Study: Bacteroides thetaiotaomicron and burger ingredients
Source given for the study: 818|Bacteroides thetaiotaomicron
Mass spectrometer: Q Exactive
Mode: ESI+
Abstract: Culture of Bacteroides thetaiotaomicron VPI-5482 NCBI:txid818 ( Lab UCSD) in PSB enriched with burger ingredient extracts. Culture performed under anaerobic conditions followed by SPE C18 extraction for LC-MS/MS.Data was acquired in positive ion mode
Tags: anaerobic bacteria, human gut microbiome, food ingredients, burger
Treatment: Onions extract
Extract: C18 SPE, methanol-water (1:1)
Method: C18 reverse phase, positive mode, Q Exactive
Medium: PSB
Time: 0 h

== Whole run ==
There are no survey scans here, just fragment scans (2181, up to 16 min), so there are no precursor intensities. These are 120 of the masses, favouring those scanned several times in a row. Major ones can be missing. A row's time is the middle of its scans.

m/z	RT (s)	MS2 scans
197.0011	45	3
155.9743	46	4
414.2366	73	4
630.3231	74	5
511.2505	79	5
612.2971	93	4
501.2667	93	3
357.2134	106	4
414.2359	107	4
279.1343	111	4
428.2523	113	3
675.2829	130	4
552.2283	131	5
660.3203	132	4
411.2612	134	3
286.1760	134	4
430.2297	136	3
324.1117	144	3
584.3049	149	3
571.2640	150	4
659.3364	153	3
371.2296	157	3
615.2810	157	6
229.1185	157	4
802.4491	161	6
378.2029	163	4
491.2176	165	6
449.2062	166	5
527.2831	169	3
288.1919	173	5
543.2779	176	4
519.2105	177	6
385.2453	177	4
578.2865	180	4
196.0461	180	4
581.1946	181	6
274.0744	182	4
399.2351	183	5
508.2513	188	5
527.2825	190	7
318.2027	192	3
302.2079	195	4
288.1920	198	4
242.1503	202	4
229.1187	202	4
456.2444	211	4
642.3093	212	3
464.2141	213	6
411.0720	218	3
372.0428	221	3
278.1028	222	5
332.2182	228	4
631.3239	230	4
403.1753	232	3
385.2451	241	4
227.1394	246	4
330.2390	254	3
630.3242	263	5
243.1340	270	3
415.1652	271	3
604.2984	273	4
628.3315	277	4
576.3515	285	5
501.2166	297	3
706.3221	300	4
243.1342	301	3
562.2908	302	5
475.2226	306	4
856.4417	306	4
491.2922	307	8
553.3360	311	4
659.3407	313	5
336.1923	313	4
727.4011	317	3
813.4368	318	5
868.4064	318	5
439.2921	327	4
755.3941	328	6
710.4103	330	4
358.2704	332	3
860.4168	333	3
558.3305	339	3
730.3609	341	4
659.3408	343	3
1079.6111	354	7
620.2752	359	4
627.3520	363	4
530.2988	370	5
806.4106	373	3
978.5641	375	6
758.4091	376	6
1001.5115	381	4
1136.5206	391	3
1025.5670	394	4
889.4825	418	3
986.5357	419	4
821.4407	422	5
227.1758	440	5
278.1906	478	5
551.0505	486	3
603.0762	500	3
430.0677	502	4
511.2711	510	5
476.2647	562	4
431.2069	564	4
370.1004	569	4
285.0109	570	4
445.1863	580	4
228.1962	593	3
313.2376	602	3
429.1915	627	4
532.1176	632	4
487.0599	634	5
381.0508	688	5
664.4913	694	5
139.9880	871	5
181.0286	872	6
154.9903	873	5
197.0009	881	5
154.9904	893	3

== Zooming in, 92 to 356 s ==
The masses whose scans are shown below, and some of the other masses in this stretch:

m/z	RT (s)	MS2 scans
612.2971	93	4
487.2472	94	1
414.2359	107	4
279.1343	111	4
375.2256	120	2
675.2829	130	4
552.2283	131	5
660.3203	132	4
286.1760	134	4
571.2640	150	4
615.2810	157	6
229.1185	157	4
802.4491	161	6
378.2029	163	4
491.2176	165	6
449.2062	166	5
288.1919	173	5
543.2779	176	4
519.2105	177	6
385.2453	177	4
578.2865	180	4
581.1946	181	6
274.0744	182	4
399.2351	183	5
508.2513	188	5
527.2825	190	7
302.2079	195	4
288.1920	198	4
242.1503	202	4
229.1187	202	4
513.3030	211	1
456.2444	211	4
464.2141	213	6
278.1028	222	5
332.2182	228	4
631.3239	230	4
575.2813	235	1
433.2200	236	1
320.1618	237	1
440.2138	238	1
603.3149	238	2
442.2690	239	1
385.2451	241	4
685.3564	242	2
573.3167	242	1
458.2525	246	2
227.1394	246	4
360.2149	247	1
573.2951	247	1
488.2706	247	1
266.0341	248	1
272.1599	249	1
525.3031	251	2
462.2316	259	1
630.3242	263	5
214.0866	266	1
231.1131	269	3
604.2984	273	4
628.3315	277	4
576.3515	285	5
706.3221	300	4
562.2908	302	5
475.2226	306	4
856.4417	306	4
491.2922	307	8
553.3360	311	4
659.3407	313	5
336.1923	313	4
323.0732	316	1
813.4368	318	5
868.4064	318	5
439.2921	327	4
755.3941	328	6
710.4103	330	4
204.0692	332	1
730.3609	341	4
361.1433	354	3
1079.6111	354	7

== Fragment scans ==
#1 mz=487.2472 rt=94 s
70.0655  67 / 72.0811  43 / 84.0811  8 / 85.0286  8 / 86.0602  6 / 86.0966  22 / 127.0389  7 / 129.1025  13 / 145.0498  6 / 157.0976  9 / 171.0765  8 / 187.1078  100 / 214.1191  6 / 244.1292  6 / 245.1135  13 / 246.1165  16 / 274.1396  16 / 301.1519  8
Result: By mass alone: 171.0765 C7H11N2O3+, 157.0976 C7H13N2O2+, 145.0498 C6H9O4+, 129.1025 C6H13N2O+, 127.0389 C6H7O3+, 86.0966 C5H12N+, 86.0602 C4H8NO+, 85.0286 C4H5O2+, 84.0811 C5H10N+, 72.0811 C4H10N+, 70.0655 C4H8N+. Commonly read as 86.0966 (leucine or isoleucine immonium), 70.0655 (proline immonium), though other structures fit. Tentative formulas, best first: C23H39N2O7S+, score 0.11.

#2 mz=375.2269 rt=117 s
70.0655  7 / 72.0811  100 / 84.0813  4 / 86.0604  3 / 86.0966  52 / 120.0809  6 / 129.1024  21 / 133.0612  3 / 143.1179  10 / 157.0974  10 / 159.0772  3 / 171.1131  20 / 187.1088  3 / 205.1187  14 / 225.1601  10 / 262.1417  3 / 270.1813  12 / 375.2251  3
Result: By mass alone: 171.1131 C8H15N2O2+, 157.0974 C7H13N2O2+, 143.1179 C7H15N2O+, 129.1024 C6H13N2O+, 120.0809 C8H10N+, 86.0966 C5H12N+, 72.0811 C4H10N+, 70.0655 C4H8N+. Commonly read as 86.0966 (leucine or isoleucine immonium), though other structures fit.

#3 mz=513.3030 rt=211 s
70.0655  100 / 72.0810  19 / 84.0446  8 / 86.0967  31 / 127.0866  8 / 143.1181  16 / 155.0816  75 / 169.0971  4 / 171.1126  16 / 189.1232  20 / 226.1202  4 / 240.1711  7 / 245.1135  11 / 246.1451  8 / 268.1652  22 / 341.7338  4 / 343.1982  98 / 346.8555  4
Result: Likely formula C23H40N6O7 ([M+H]+, ion C23H41N6O7+). Class: Polypeptides.
Peak formulas, by exact mass: 343.1982 = C15H27N4O5+ (C8H14N2O2 lost) | 268.1652 = C13H22N3O3+ | 246.1451 = C10H20N3O4+ | 245.1135 = C10H17N2O5+ | 240.1711 = C12H22N3O2+ | 189.1232 = C8H17N2O3+ | 171.1126 = C8H15N2O2+ | 169.0971 = C8H13N2O2+ | 155.0816 = C7H11N2O2+ | 143.1181 = C7H15N2O+ | 127.0866 = C6H11N2O+ | 86.0967 = C5H12N+ | 84.0446 = C4H6NO+ | 72.0810 = C4H10N+ | 70.0655 = C4H8N+

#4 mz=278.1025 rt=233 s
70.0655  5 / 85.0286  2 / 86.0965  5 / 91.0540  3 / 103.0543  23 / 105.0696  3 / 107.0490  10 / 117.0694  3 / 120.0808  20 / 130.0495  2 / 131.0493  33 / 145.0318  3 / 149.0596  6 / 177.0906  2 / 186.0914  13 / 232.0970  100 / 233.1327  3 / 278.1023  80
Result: Likely formula C14H15NO5 ([M+H]+, ion C14H16NO5+). Class: Carboxylic acids and derivatives.
Candidates, with the chance of each: O=C(O)C1CCC(=O)N1C(Cc1ccccc1)C(=O)O as [M+H]+ (in silico) (17%) | 2-[[(1R)-1-carboxy-2-phenylethyl]amino]pentanedioic acid, O=C(O)CCC(NC(Cc1ccccc1)C(=O)O)C(=O)O as [M+H-H2O]+ (7%) | O=C(O)C1CC(=O)N(C(Cc2ccccc2)C(=O)O)C1 as [M+H]+ (5%) | CC(=CC(=O)O)C(=O)NC(Cc1ccccc1)C(=O)O as [M+H]+ (4%) | something else (67%)
Peak formulas, by exact mass: 278.1023 = precursor | 232.0970 = C13H14NO3+ (CH2O2 lost) | 186.0914 = C12H12NO+ (C2H4O4 lost) | 149.0596 = C9H9O2+ (C5H7NO3 lost) | 131.0493 = C9H7O+ (C5H9NO4 lost) | 120.0808 = C8H10N+ (C6H6O5 lost) | 107.0490 = C7H7O+ (C7H9NO4 lost) | 103.0543 = C8H7+ (C6H9NO5 lost) | 70.0655 = C4H8N+

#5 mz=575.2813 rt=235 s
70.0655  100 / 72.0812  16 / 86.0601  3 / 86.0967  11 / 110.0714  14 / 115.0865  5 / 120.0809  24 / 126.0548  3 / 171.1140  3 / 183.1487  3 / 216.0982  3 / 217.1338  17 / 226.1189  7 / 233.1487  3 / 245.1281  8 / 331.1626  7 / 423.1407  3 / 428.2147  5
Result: Likely NC(=O)CCC(NC(=O)C1CCCN1C(=O)C1CCCN1C(=O)C(N)Cc1ccccc1)C(=O)NC(CO)C(=O)O or a close isomer (C27H38N6O8, [M+H]+). Class: Polypeptides.
Peak formulas, by exact mass: 428.2147 = C18H30N5O7+ (C9H9NO lost) | 245.1281 = C14H17N2O2+ | 226.1189 = C10H16N3O3+ | 217.1338 = C13H17N2O+ | 120.0809 = C8H10N+ | 115.0865 = C5H11N2O+ | 110.0714 = C5H8N3+ | 86.0967 = C5H12N+ | 72.0812 = C4H10N+ | 70.0655 = C4H8N+

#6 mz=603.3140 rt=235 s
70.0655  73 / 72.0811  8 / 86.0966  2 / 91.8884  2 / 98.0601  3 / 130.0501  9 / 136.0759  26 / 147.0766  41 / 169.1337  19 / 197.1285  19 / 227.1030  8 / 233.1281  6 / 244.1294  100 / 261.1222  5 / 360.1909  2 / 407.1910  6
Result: Likely CC(C)C(N)C(=O)N1CCCC1C(=O)NC(Cc1ccc(O)cc1)C(=O)N1CCCC1C(=O)NC(CCC(N)=O)C(=O)O or a close isomer (C29H42N6O8, [M+H]+). Class: Polypeptides.
Peak formulas, by exact mass: 244.1294 = C10H18N3O4+ | 233.1281 = C13H17N2O2+ | 227.1030 = C10H15N2O4+ | 197.1285 = C10H17N2O2+ | 169.1337 = C9H17N2O+ | 147.0766 = C5H11N2O3+ | 136.0759 = C8H10NO+ | 130.0501 = C5H8NO3+ | 72.0811 = C4H10N+ | 70.0655 = C4H8N+

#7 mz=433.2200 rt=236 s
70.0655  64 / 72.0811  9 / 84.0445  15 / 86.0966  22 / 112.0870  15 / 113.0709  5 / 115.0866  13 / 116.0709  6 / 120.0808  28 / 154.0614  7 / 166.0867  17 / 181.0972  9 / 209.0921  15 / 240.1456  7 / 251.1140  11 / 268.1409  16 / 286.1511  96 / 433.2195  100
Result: Likely formula C20H28N6O5 ([M+H]+, ion C20H29N6O5+).
Candidates, with the chance of each: N=C(N)NCCCC(NC(=O)C1CCC(=O)N1)C(=O)NC(Cc1ccccc1)C(=O)O as [M+H]+ (in silico) (16%) | Glu-Arg-Phe, NC(N)=NCCCC(NC(=O)C(N)CCC(=O)O)C(=O)NC(Cc1ccccc1)C(=O)O as [M+H-H2O]+ (5%) | something else (79%)
Peak formulas, by exact mass: 433.2195 = precursor | 286.1511 = C11H20N5O4+ (C9H9NO lost) | 268.1409 = C11H18N5O3+ (C9H11NO2 lost) | 251.1140 = C11H15N4O3+ (C9H14N2O2 lost) | 240.1456 = C10H18N5O2+ (C10H11NO3 lost) | 209.0921 = C10H13N2O3+ | 181.0972 = C9H13N2O2+ | 166.0867 = C9H12NO2+ | 154.0614 = C6H8N3O2+ | 120.0808 = C8H10N+ | 116.0709 = C5H10NO2+ | 115.0866 = C5H11N2O+ | 113.0709 = C5H9N2O+ | 112.0870 = C5H10N3+ | 86.0966 = C5H12N+ | 84.0445 = C4H6NO+ | 72.0811 = C4H10N+ | 70.0655 = C4H8N+

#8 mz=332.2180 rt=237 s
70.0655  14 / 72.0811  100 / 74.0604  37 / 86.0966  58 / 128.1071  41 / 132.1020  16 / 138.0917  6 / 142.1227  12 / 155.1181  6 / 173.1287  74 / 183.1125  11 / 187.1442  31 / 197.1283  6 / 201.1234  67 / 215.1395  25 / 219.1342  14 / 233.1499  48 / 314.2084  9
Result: Likely formula C15H29N3O5 ([M+H]+, ion C15H30N3O5+). Class: Polypeptides.
Candidates for C15H29N3O5 [M+H]+, with the chance of each: Leu-Thr-Val, CC(C)CC(N)C(=O)NC(C(=O)NC(C(=O)O)C(C)C)C(C)O (7%) | Val-Thr-Leu, CC(C)CC(NC(=O)C(NC(=O)C(N)C(C)C)C(C)O)C(=O)O (7%) | something else (86%)
Peak formulas, by exact mass: 314.2084 = C15H28N3O4+ (H2O lost) | 233.1499 = C10H21N2O4+ (C5H9NO lost) | 219.1342 = C9H19N2O4+ (C6H11NO lost) | 215.1395 = C10H19N2O3+ (C5H11NO2 lost) | 201.1234 = C9H17N2O3+ (C6H13NO2 lost) | 197.1283 = C10H17N2O2+ (C5H13NO3 lost) | 187.1442 = C9H19N2O2+ (C6H11NO3 lost) | 183.1125 = C9H15N2O2+ (C6H15NO3 lost) | 173.1287 = C8H17N2O2+ (C7H13NO3 lost) | 155.1181 = C8H15N2O+ (C7H15NO4 lost) | 142.1227 = C8H16NO+ (C7H14N2O4 lost) | 138.0917 = C8H12NO+ (C7H18N2O4 lost) | 132.1020 = C6H14NO2+ | 128.1071 = C7H14NO+ | 86.0966 = C5H12N+ | 74.0604 = C3H8NO+ | 72.0811 = C4H10N+ | 70.0655 = C4H8N+

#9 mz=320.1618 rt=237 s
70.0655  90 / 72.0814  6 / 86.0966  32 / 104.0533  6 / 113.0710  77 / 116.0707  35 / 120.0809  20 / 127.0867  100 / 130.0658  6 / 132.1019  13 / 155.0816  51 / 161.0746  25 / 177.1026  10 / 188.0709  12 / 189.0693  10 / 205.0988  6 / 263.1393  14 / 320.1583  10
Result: [M+H]+ of C16H21N3O4; a weak lead is Gly-Phe-Pro, NCC(=O)NC(Cc1ccccc1)C(=O)N1CCCC1C(=O)O or something close to it.
Candidates for C16H21N3O4 [M+H]+, with the chance of each: Gly-Phe-Pro, NCC(=O)NC(Cc1ccccc1)C(=O)N1CCCC1C(=O)O (34%) | Gly-Pro-Phe, NCC(=O)N1CCCC1C(=O)NC(Cc1ccccc1)C(=O)O (15%) | something else (51%)
Peak formulas, by exact mass: 320.1583 = precursor | 263.1393 = C14H19N2O3+ (C2H3NO lost) | 189.0693 = C15H9+ | 188.0709 = C11H10NO2+ (C5H12N2O2 lost) | 177.1026 = C10H13N2O+ (C6H9NO3 lost) | 155.0816 = C7H11N2O2+ (C9H11NO2 lost) | 132.1019 = C6H14NO2+ (C10H8N2O2 lost) | 130.0658 = C9H8N+ (C7H14N2O4 lost) | 127.0867 = C6H11N2O+ (C10H11NO3 lost) | 120.0809 = C8H10N+ | 116.0707 = C5H10NO2+ | 113.0710 = C5H9N2O+ | 86.0966 = C5H12N+ | 72.0814 = C4H10N+ | 70.0655 = C4H8N+

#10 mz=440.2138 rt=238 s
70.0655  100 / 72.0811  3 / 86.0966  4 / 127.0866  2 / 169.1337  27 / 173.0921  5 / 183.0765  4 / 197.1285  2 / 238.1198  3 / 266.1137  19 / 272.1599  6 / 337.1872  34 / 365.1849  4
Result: Likely formula C19H29N5O7 ([M+H]+, ion C19H30N5O7+). Class: Polypeptides. This scan alone may not settle the call.
Candidates for C19H29N5O7 [M+H]+, with the chance of each: CC(C)C(NC(=O)C1CCCN1C(=O)CNC(=O)C1CCC(=O)N1)C(=O)NCC(=O)O (in silico) (20%) | something else (80%)
Peak formulas, by exact mass: 337.1872 = C16H25N4O4+ (C3H5NO3 lost) | 272.1599 = C12H22N3O4+ (C7H8N2O3 lost) | 266.1137 = C12H16N3O4+ (C7H14N2O3 lost) | 173.0921 = C7H13N2O3+ | 169.1337 = C9H17N2O+ | 86.0966 = C5H12N+ | 70.0655 = C4H8N+

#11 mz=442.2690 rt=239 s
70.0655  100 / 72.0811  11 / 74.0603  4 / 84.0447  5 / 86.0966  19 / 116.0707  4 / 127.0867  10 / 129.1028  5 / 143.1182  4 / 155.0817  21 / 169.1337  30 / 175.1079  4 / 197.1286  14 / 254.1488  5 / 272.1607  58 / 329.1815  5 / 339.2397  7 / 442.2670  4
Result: By mass alone: 169.1337 C9H17N2O+, 155.0817 C7H11N2O2+, 127.0867 C6H11N2O+, 86.0966 C5H12N+, 84.0447 C4H6NO+, 72.0811 C4H10N+, 70.0655 C4H8N+. Commonly read as 86.0966 (leucine or isoleucine immonium), 70.0655 (proline immonium), though other structures fit.

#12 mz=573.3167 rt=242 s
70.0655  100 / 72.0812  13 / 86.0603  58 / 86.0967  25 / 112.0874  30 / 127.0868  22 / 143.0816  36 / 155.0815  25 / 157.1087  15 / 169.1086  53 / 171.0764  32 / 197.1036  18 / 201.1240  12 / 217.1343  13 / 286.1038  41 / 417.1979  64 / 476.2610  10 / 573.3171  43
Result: [M+H]+ of C27H40N8O6; a weak lead is NC(N)=NCCCC(N)C(=O)NCC(=O)N1CCCC1C(=O)NC(Cc1ccccc1)C(=O)N1CCCC1C(=O)O or something close to it.
Candidates for C27H40N8O6 [M+H]+, with the chance of each: NC(N)=NCCCC(N)C(=O)NCC(=O)N1CCCC1C(=O)NC(Cc1ccccc1)C(=O)N1CCCC1C(=O)O (42%) | something else (58%)
Peak formulas, by exact mass: 573.3171 = precursor | 476.2610 = C22H34N7O5+ (C5H7NO lost) | 286.1038 = C11H16N3O6+ | 217.1343 = C13H17N2O+ | 201.1240 = C9H17N2O3+ | 197.1036 = C8H13N4O2+ | 171.0764 = C7H11N2O3+ | 169.1086 = C7H13N4O+ | 157.1087 = C6H13N4O+ | 155.0815 = C7H11N2O2+ | 143.0816 = C6H11N2O2+ | 127.0868 = C6H11N2O+ | 112.0874 = C5H10N3+ | 86.0967 = C5H12N+ | 86.0603 = C4H8NO+ | 72.0812 = C4H10N+ | 70.0655 = C4H8N+

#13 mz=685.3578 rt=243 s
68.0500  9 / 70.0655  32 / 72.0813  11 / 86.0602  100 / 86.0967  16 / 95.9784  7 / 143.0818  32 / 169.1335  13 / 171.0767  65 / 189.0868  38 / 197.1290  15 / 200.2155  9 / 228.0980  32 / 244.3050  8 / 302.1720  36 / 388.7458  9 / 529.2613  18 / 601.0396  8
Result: By mass alone: 171.0767 C7H11N2O3+, 169.1335 C9H17N2O+, 143.0818 C6H11N2O2+, 86.0967 C5H12N+, 86.0602 C4H8NO+, 72.0813 C4H10N+, 70.0655 C4H8N+, 68.0500 C4H6N+. Commonly read as 86.0967 (leucine or isoleucine immonium), 70.0655 (proline immonium), though other structures fit.

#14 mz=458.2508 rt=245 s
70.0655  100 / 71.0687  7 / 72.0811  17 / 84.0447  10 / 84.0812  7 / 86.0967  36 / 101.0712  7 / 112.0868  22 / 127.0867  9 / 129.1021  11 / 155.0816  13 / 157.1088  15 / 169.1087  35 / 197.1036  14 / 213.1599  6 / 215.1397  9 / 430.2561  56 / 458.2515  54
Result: Likely formula C22H31N7O4 ([M+H]+, ion C22H32N7O4+).
Candidates for C22H31N7O4 [M+H]+, with the chance of each: N=C(N)NCCCC1NC(=O)CNC(=O)C2CCCN2C(=O)C(Cc2ccccc2)NC1=O (in silico) (10%) | N=C(N)NCCCC1NC(=O)C(Cc2ccccc2)NC(=O)C2CCCN2C(=O)CNC1=O (in silico) (3%) | something else (87%)
Peak formulas, by exact mass: 458.2515 = precursor | 430.2561 = C21H32N7O3+ (CO lost) | 215.1397 = C10H19N2O3+ | 213.1599 = C11H21N2O2+ | 197.1036 = C8H13N4O2+ | 169.1087 = C7H13N4O+ | 157.1088 = C6H13N4O+ | 155.0816 = C7H11N2O2+ | 129.1021 = C6H13N2O+ | 127.0867 = C6H11N2O+ | 112.0868 = C5H10N3+ | 101.0712 = C4H9N2O+ | 86.0967 = C5H12N+ | 84.0812 = C5H10N+ | 84.0447 = C4H6NO+ | 72.0811 = C4H10N+ | 70.0655 = C4H8N+

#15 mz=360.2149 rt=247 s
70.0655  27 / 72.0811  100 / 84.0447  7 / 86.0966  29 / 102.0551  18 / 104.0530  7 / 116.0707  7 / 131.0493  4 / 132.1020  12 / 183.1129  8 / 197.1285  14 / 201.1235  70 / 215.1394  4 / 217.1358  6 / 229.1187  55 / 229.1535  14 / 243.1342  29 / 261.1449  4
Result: By mass alone: 132.1020 C6H14NO2+, 116.0707 C5H10NO2+, 102.0551 C4H8NO2+, 86.0966 C5H12N+, 84.0447 C4H6NO+, 72.0811 C4H10N+, 70.0655 C4H8N+. Commonly read as 86.0966 (leucine or isoleucine immonium), 70.0655 (proline immonium), though other structures fit.

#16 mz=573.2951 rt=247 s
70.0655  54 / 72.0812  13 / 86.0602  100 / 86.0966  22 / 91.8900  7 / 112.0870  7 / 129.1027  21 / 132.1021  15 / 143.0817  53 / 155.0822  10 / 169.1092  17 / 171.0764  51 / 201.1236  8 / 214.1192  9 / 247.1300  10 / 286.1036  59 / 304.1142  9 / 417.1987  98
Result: By mass alone: 171.0764 C7H11N2O3+, 155.0822 C7H11N2O2+, 143.0817 C6H11N2O2+, 132.1021 C6H14NO2+, 129.1027 C6H13N2O+, 112.0870 C5H10N3+, 86.0966 C5H12N+, 86.0602 C4H8NO+, 72.0812 C4H10N+, 70.0655 C4H8N+. Commonly read as 86.0966 (leucine or isoleucine immonium), 70.0655 (proline immonium), though other structures fit.

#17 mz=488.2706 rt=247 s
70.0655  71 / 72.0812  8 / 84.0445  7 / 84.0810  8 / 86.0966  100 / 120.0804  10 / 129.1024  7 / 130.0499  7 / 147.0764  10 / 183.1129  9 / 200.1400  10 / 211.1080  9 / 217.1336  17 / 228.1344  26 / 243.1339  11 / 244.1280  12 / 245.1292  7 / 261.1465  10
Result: Likely formula C21H37N5O8 ([M+H]+, ion C21H38N5O8+). This scan alone may not settle the call.
Peak formulas, by exact mass: 261.1465 = C14H19N3O2+• | 245.1292 = C14H17N2O2+ | 243.1339 = C11H19N2O4+ | 228.1344 = C10H18N3O3+ | 217.1336 = C13H17N2O+ | 211.1080 = C10H15N2O3+ | 200.1400 = C9H18N3O2+ | 183.1129 = C9H15N2O2+ | 147.0764 = C5H11N2O3+ | 130.0499 = C5H8NO3+ | 129.1024 = C6H13N2O+ | 120.0804 = C8H10N+ | 86.0966 = C5H12N+ | 84.0810 = C5H10N+ | 84.0445 = C4H6NO+ | 72.0812 = C4H10N+ | 70.0655 = C4H8N+

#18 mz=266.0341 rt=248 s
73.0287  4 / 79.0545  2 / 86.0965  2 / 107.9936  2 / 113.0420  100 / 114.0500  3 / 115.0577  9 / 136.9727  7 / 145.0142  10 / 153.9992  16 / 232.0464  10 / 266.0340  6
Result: Tentative composition C9H16NO2S3+.
Peak formulas, by exact mass: 266.0340 = precursor | 232.0464 = C9H14NO2S2+ (H2S lost) | 153.9992 = C3H8NO2S2+ (C6H8S lost) | 145.0142 = C6H9S2+ (C3H7NO2S lost) | 136.9727 = C3H5O2S2+ (C6H11NS lost) | 115.0577 = C6H11S+ (C3H5NO2S2 lost) | 113.0420 = C6H9S+ (C3H7NO2S2 lost) | 73.0287 = C3H5O2+ (C6H11NS3 lost)

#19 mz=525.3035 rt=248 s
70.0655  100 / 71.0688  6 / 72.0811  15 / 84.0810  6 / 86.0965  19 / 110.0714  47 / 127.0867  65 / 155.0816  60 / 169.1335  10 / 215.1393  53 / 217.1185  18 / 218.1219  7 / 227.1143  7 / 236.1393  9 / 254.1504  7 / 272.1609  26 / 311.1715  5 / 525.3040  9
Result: Tentative composition C24H41N6O7+.
Peak formulas, by exact mass: 525.3040 = precursor | 311.1715 = C14H23N4O4+ | 272.1609 = C12H22N3O4+ | 254.1504 = C12H20N3O3+ | 236.1393 = C12H18N3O2+ | 227.1143 = C9H15N4O3+ | 217.1185 = C9H17N2O4+ | 215.1393 = C10H19N2O3+ | 169.1335 = C9H17N2O+ | 155.0816 = C7H11N2O2+ | 127.0867 = C6H11N2O+ | 110.0714 = C5H8N3+ | 86.0965 = C5H12N+ | 84.0810 = C5H10N+ | 72.0811 = C4H10N+ | 70.0655 = C4H8N+

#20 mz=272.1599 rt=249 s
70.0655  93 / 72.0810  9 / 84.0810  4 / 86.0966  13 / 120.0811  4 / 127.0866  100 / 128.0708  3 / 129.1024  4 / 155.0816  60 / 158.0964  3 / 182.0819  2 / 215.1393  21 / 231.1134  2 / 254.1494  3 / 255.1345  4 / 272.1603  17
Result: [M+H]+ of C12H21N3O4; a weak lead is Gly-Pro-Val, CC(C)C(NC(=O)C1CCCN1C(=O)CN)C(=O)O or something close to it. Class: Polypeptides.
Peak formulas, by exact mass: 272.1603 = precursor | 215.1393 = C10H19N2O3+ (C2H3NO lost) | 155.0816 = C7H11N2O2+ (C5H11NO2 lost) | 129.1024 = C6H13N2O+ (C6H9NO3 lost) | 127.0866 = C6H11N2O+ (C6H11NO3 lost) | 86.0966 = C5H12N+ (C7H10N2O4 lost) | 84.0810 = C5H10N+ (C7H12N2O4 lost) | 72.0810 = C4H10N+ | 70.0655 = C4H8N+

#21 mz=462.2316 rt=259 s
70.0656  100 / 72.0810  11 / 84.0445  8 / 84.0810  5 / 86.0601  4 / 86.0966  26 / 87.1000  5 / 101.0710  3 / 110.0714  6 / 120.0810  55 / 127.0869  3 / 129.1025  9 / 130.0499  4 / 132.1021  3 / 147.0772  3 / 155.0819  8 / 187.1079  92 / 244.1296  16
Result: By mass alone: 155.0819 C7H11N2O2+, 129.1025 C6H13N2O+, 120.0810 C8H10N+, 110.0714 C5H8N3+, 86.0966 C5H12N+, 84.0445 C4H6NO+, 72.0810 C4H10N+, 70.0656 C4H8N+. Commonly read as 120.0810 (phenylalanine immonium), 86.0966 (leucine or isoleucine immonium), 70.0656 (proline immonium), though other structures fit.

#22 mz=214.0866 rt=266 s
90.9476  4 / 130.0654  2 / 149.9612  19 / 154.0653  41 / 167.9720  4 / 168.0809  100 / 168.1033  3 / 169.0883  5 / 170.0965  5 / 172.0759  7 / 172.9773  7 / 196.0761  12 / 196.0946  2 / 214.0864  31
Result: Ion formula C13H12NO2+; adduct and structure open.
Peak formulas, by exact mass: 214.0864 = precursor | 196.0761 = C13H10NO+ (H2O lost) | 172.0759 = C11H10NO+ (C2H2O lost) | 170.0965 = C12H12N+ (CO2 lost) | 168.0809 = C12H10N+ (CH2O2 lost) | 154.0653 = C11H8N+ (C2H4O2 lost)

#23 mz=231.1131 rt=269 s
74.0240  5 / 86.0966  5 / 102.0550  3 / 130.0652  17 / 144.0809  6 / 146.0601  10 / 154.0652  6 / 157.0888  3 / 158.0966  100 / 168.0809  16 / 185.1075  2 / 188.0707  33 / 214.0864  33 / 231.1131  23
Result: Tetrahydroharman-3-carboxylic acid, C13H14N2O2, [M+H]+, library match (level 2). SMILES CC1NC(C(=O)O)Cc2c1[nH]c1ccccc21. Compound class: Alkaloids and derivatives > Harmala alkaloids.
Peak formulas, by exact mass: 231.1131 = precursor | 214.0864 = C13H12NO2+ (NH3 lost) | 188.0707 = C11H10NO2+ (C2H5N lost) | 185.1075 = C12H13N2+ (CH2O2 lost) | 168.0809 = C12H10N+ (CH5NO2 lost) | 158.0966 = C11H12N+ (C2H3NO2 lost) | 154.0652 = C11H8N+ (C2H7NO2 lost) | 146.0601 = C9H8NO+ (C4H7NO lost) | 144.0809 = C10H10N+ (C3H5NO2 lost) | 130.0652 = C9H8N+ indolylmethyl (quinolinium) | 102.0550 = C4H8NO2+ (C9H7N lost) | 74.0240 = C2H4NO2+ (C11H11N lost)

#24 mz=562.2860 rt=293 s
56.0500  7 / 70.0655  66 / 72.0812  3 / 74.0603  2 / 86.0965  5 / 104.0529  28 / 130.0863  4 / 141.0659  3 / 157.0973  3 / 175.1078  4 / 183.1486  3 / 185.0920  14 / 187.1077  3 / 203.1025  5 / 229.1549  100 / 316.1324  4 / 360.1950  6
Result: By mass alone: 86.0965 C5H12N+, 70.0655 C4H8N+, 56.0500 C3H6N+. Commonly read as 70.0655 (proline immonium), though other structures fit.

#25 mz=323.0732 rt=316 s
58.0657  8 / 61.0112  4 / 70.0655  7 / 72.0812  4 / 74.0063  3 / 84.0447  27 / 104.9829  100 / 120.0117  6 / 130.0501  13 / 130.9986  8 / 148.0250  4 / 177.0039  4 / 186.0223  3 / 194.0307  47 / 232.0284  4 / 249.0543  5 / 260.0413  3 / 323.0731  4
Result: [M+H]+ of C11H18N2O5S2, probably gamma-glutamyl-S-allylmercaptocysteine, C=CCSSCC(NC(=O)CCC(N)C(=O)O)C(=O)O. Class: Carboxylic acids and derivatives.
Candidates for C11H18N2O5S2 [M+H]+, with the chance of each: gamma-glutamyl-S-allylmercaptocysteine, C=CCSSCC(NC(=O)CCC(N)C(=O)O)C(=O)O (76%) | something else (24%)
Peak formulas, by exact mass: 323.0731 = precursor | 249.0543 = C8H13N2O5S+ (C3H6S lost) | 194.0307 = C6H12NO2S2+ (C5H7NO3 lost) | 177.0039 = C6H9O2S2+ (C5H10N2O3 lost) | 130.0501 = C5H8NO3+ (C6H11NO2S2 lost) | 120.0117 = C3H6NO2S+ | 84.0447 = C4H6NO+ | 72.0812 = C4H10N+ | 70.0655 = C4H8N+ | 58.0657 = C3H8N+

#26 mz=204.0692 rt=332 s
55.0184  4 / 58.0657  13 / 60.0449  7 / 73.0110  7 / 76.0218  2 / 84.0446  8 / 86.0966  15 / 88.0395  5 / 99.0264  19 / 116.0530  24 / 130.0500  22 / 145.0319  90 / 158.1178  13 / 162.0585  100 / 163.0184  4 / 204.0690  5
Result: Ion formula C8H14NO3S+; adduct and structure open. Class: Carboxylic acids and derivatives.
Peak formulas, by exact mass: 204.0690 = precursor | 162.0585 = C6H12NO2S+ (C2H2O lost) | 145.0319 = C6H9O2S+ (C2H5NO lost) | 130.0500 = C5H8NO3+ (C3H6S lost) | 116.0530 = C5H10NS+ (C3H4O3 lost) | 99.0264 = C5H7S+ (C3H7NO3 lost) | 88.0395 = C3H6NO2+ (C5H8OS lost) | 86.0966 = C5H12N+ (C3H2O3S lost) | 84.0446 = C4H6NO+ (C4H8O2S lost) | 73.0110 = C3H5S+ (C5H9NO3 lost) | 60.0449 = C2H6NO+ (C6H8O2S lost) | 58.0657 = C3H8N+ (C5H6O3S lost)

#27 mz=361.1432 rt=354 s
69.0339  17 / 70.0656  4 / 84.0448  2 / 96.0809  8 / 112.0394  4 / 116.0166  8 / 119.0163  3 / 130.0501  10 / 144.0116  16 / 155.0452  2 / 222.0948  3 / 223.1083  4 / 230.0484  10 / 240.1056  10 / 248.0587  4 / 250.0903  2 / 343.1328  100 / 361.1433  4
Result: Likely formula C15H24N2O6S ([M+H]+, ion C15H25N2O6S+). Class: Carboxylic acids and derivatives.
Peak formulas, by exact mass: 361.1433 = precursor | 343.1328 = C15H23N2O5S+ (H2O lost) | 240.1056 = C12H18NO2S+ (C3H7NO4 lost) | 230.0484 = C9H12NO4S+ (C6H13NO2 lost) | 223.1083 = C11H15N2O3+ (C4H10O3S lost) | 144.0116 = C5H6NO2S+ | 130.0501 = C5H8NO3+ | 116.0166 = C4H6NOS+ | 112.0394 = C5H6NO2+ | 96.0809 = C6H10N+ | 69.0339 = C4H5O+

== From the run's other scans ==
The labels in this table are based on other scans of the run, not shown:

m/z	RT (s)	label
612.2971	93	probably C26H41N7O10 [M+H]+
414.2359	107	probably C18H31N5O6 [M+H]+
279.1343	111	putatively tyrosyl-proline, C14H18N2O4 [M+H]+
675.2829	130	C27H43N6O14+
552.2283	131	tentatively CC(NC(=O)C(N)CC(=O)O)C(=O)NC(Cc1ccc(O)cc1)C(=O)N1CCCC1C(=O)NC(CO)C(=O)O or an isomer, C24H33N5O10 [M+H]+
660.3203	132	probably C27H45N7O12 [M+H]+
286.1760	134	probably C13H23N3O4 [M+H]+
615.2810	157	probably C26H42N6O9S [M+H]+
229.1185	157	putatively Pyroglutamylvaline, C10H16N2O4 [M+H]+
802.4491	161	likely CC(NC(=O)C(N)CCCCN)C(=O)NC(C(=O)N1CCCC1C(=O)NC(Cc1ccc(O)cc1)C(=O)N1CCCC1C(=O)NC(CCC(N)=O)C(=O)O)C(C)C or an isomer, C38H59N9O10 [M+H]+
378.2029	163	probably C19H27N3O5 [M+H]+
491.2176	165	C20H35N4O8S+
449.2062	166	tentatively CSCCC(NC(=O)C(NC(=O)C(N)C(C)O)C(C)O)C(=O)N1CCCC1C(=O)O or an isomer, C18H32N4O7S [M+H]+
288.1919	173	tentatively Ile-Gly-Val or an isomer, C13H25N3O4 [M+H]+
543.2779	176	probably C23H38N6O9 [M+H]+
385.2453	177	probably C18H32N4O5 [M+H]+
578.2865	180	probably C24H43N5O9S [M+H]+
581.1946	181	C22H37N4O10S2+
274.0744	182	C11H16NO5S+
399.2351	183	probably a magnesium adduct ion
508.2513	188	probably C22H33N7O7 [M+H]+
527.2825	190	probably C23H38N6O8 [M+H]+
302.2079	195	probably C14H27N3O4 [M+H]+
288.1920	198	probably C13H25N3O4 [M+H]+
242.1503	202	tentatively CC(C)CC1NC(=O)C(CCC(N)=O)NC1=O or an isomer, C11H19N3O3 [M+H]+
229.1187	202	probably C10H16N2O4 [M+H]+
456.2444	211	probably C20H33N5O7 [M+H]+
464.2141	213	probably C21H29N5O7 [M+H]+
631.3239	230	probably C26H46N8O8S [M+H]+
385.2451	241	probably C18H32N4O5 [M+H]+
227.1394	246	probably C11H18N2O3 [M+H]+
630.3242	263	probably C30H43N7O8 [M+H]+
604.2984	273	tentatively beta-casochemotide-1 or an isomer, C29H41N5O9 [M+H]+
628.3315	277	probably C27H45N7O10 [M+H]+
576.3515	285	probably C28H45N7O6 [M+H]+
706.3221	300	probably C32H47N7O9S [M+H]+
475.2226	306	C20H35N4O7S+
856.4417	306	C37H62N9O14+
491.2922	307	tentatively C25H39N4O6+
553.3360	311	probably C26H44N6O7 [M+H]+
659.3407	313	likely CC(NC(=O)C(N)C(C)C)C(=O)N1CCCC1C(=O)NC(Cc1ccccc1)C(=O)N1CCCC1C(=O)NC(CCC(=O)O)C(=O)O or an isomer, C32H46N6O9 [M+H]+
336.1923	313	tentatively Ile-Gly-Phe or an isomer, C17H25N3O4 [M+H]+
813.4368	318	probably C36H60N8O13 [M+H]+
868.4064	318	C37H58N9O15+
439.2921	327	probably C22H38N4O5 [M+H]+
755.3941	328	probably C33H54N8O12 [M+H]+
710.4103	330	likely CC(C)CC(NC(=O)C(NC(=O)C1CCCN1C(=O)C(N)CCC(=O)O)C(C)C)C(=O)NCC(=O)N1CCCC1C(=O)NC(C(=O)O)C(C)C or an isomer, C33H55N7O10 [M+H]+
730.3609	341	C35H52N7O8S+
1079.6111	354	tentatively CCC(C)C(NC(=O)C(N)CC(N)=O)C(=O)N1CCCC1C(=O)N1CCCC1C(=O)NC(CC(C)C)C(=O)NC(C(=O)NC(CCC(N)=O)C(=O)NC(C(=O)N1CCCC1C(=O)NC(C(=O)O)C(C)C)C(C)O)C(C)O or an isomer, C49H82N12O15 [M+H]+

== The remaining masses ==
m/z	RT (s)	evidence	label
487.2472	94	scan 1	unknown
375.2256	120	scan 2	unknown
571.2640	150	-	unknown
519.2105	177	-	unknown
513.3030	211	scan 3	probably C23H40N6O7 [M+H]+
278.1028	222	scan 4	probably C14H15NO5 [M+H]+
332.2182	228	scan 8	probably C15H29N3O5 [M+H]+
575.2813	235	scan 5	likely NC(=O)CCC(NC(=O)C1CCCN1C(=O)C1CCCN1C(=O)C(N)Cc1ccccc1)C(=O)NC(CO)C(=O)O or an isomer, C27H38N6O8 [M+H]+
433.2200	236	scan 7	probably C20H28N6O5 [M+H]+
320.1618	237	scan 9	tentatively Gly-Phe-Pro or an isomer, C16H21N3O4 [M+H]+
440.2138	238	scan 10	probably C19H29N5O7 [M+H]+
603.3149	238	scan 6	likely CC(C)C(N)C(=O)N1CCCC1C(=O)NC(Cc1ccc(O)cc1)C(=O)N1CCCC1C(=O)NC(CCC(N)=O)C(=O)O or an isomer, C29H42N6O8 [M+H]+
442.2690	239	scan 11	unknown
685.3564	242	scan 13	unknown
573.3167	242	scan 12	tentatively NC(N)=NCCCC(N)C(=O)NCC(=O)N1CCCC1C(=O)NC(Cc1ccccc1)C(=O)N1CCCC1C(=O)O or an isomer, C27H40N8O6 [M+H]+
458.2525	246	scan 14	probably C22H31N7O4 [M+H]+
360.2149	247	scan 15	unknown
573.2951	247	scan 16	unknown
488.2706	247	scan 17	probably C21H37N5O8 [M+H]+
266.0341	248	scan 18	tentatively C9H16NO2S3+
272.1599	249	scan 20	tentatively Gly-Pro-Val or an isomer, C12H21N3O4 [M+H]+
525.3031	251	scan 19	tentatively C24H41N6O7+
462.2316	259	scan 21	unknown
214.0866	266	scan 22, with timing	probably [M+H-NH3]+ of the molecule that gives 231.1131 (putatively Tetrahydroharman-3-carboxylic acid)
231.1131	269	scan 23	putatively Tetrahydroharman-3-carboxylic acid, C13H14N2O2 [M+H]+
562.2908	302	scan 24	unknown
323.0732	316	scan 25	likely gamma-glutamyl-S-allylmercaptocysteine, C11H18N2O5S2 [M+H]+
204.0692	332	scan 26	C8H14NO3S+
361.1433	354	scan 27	probably C15H24N2O6S [M+H]+

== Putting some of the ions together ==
- At 269 s, 2 masses probably come from one molecule, putatively Tetrahydroharman-3-carboxylic acid (C13H14N2O2): 231.1131 [M+H]+ and 214.0866 [M+H-NH3]+.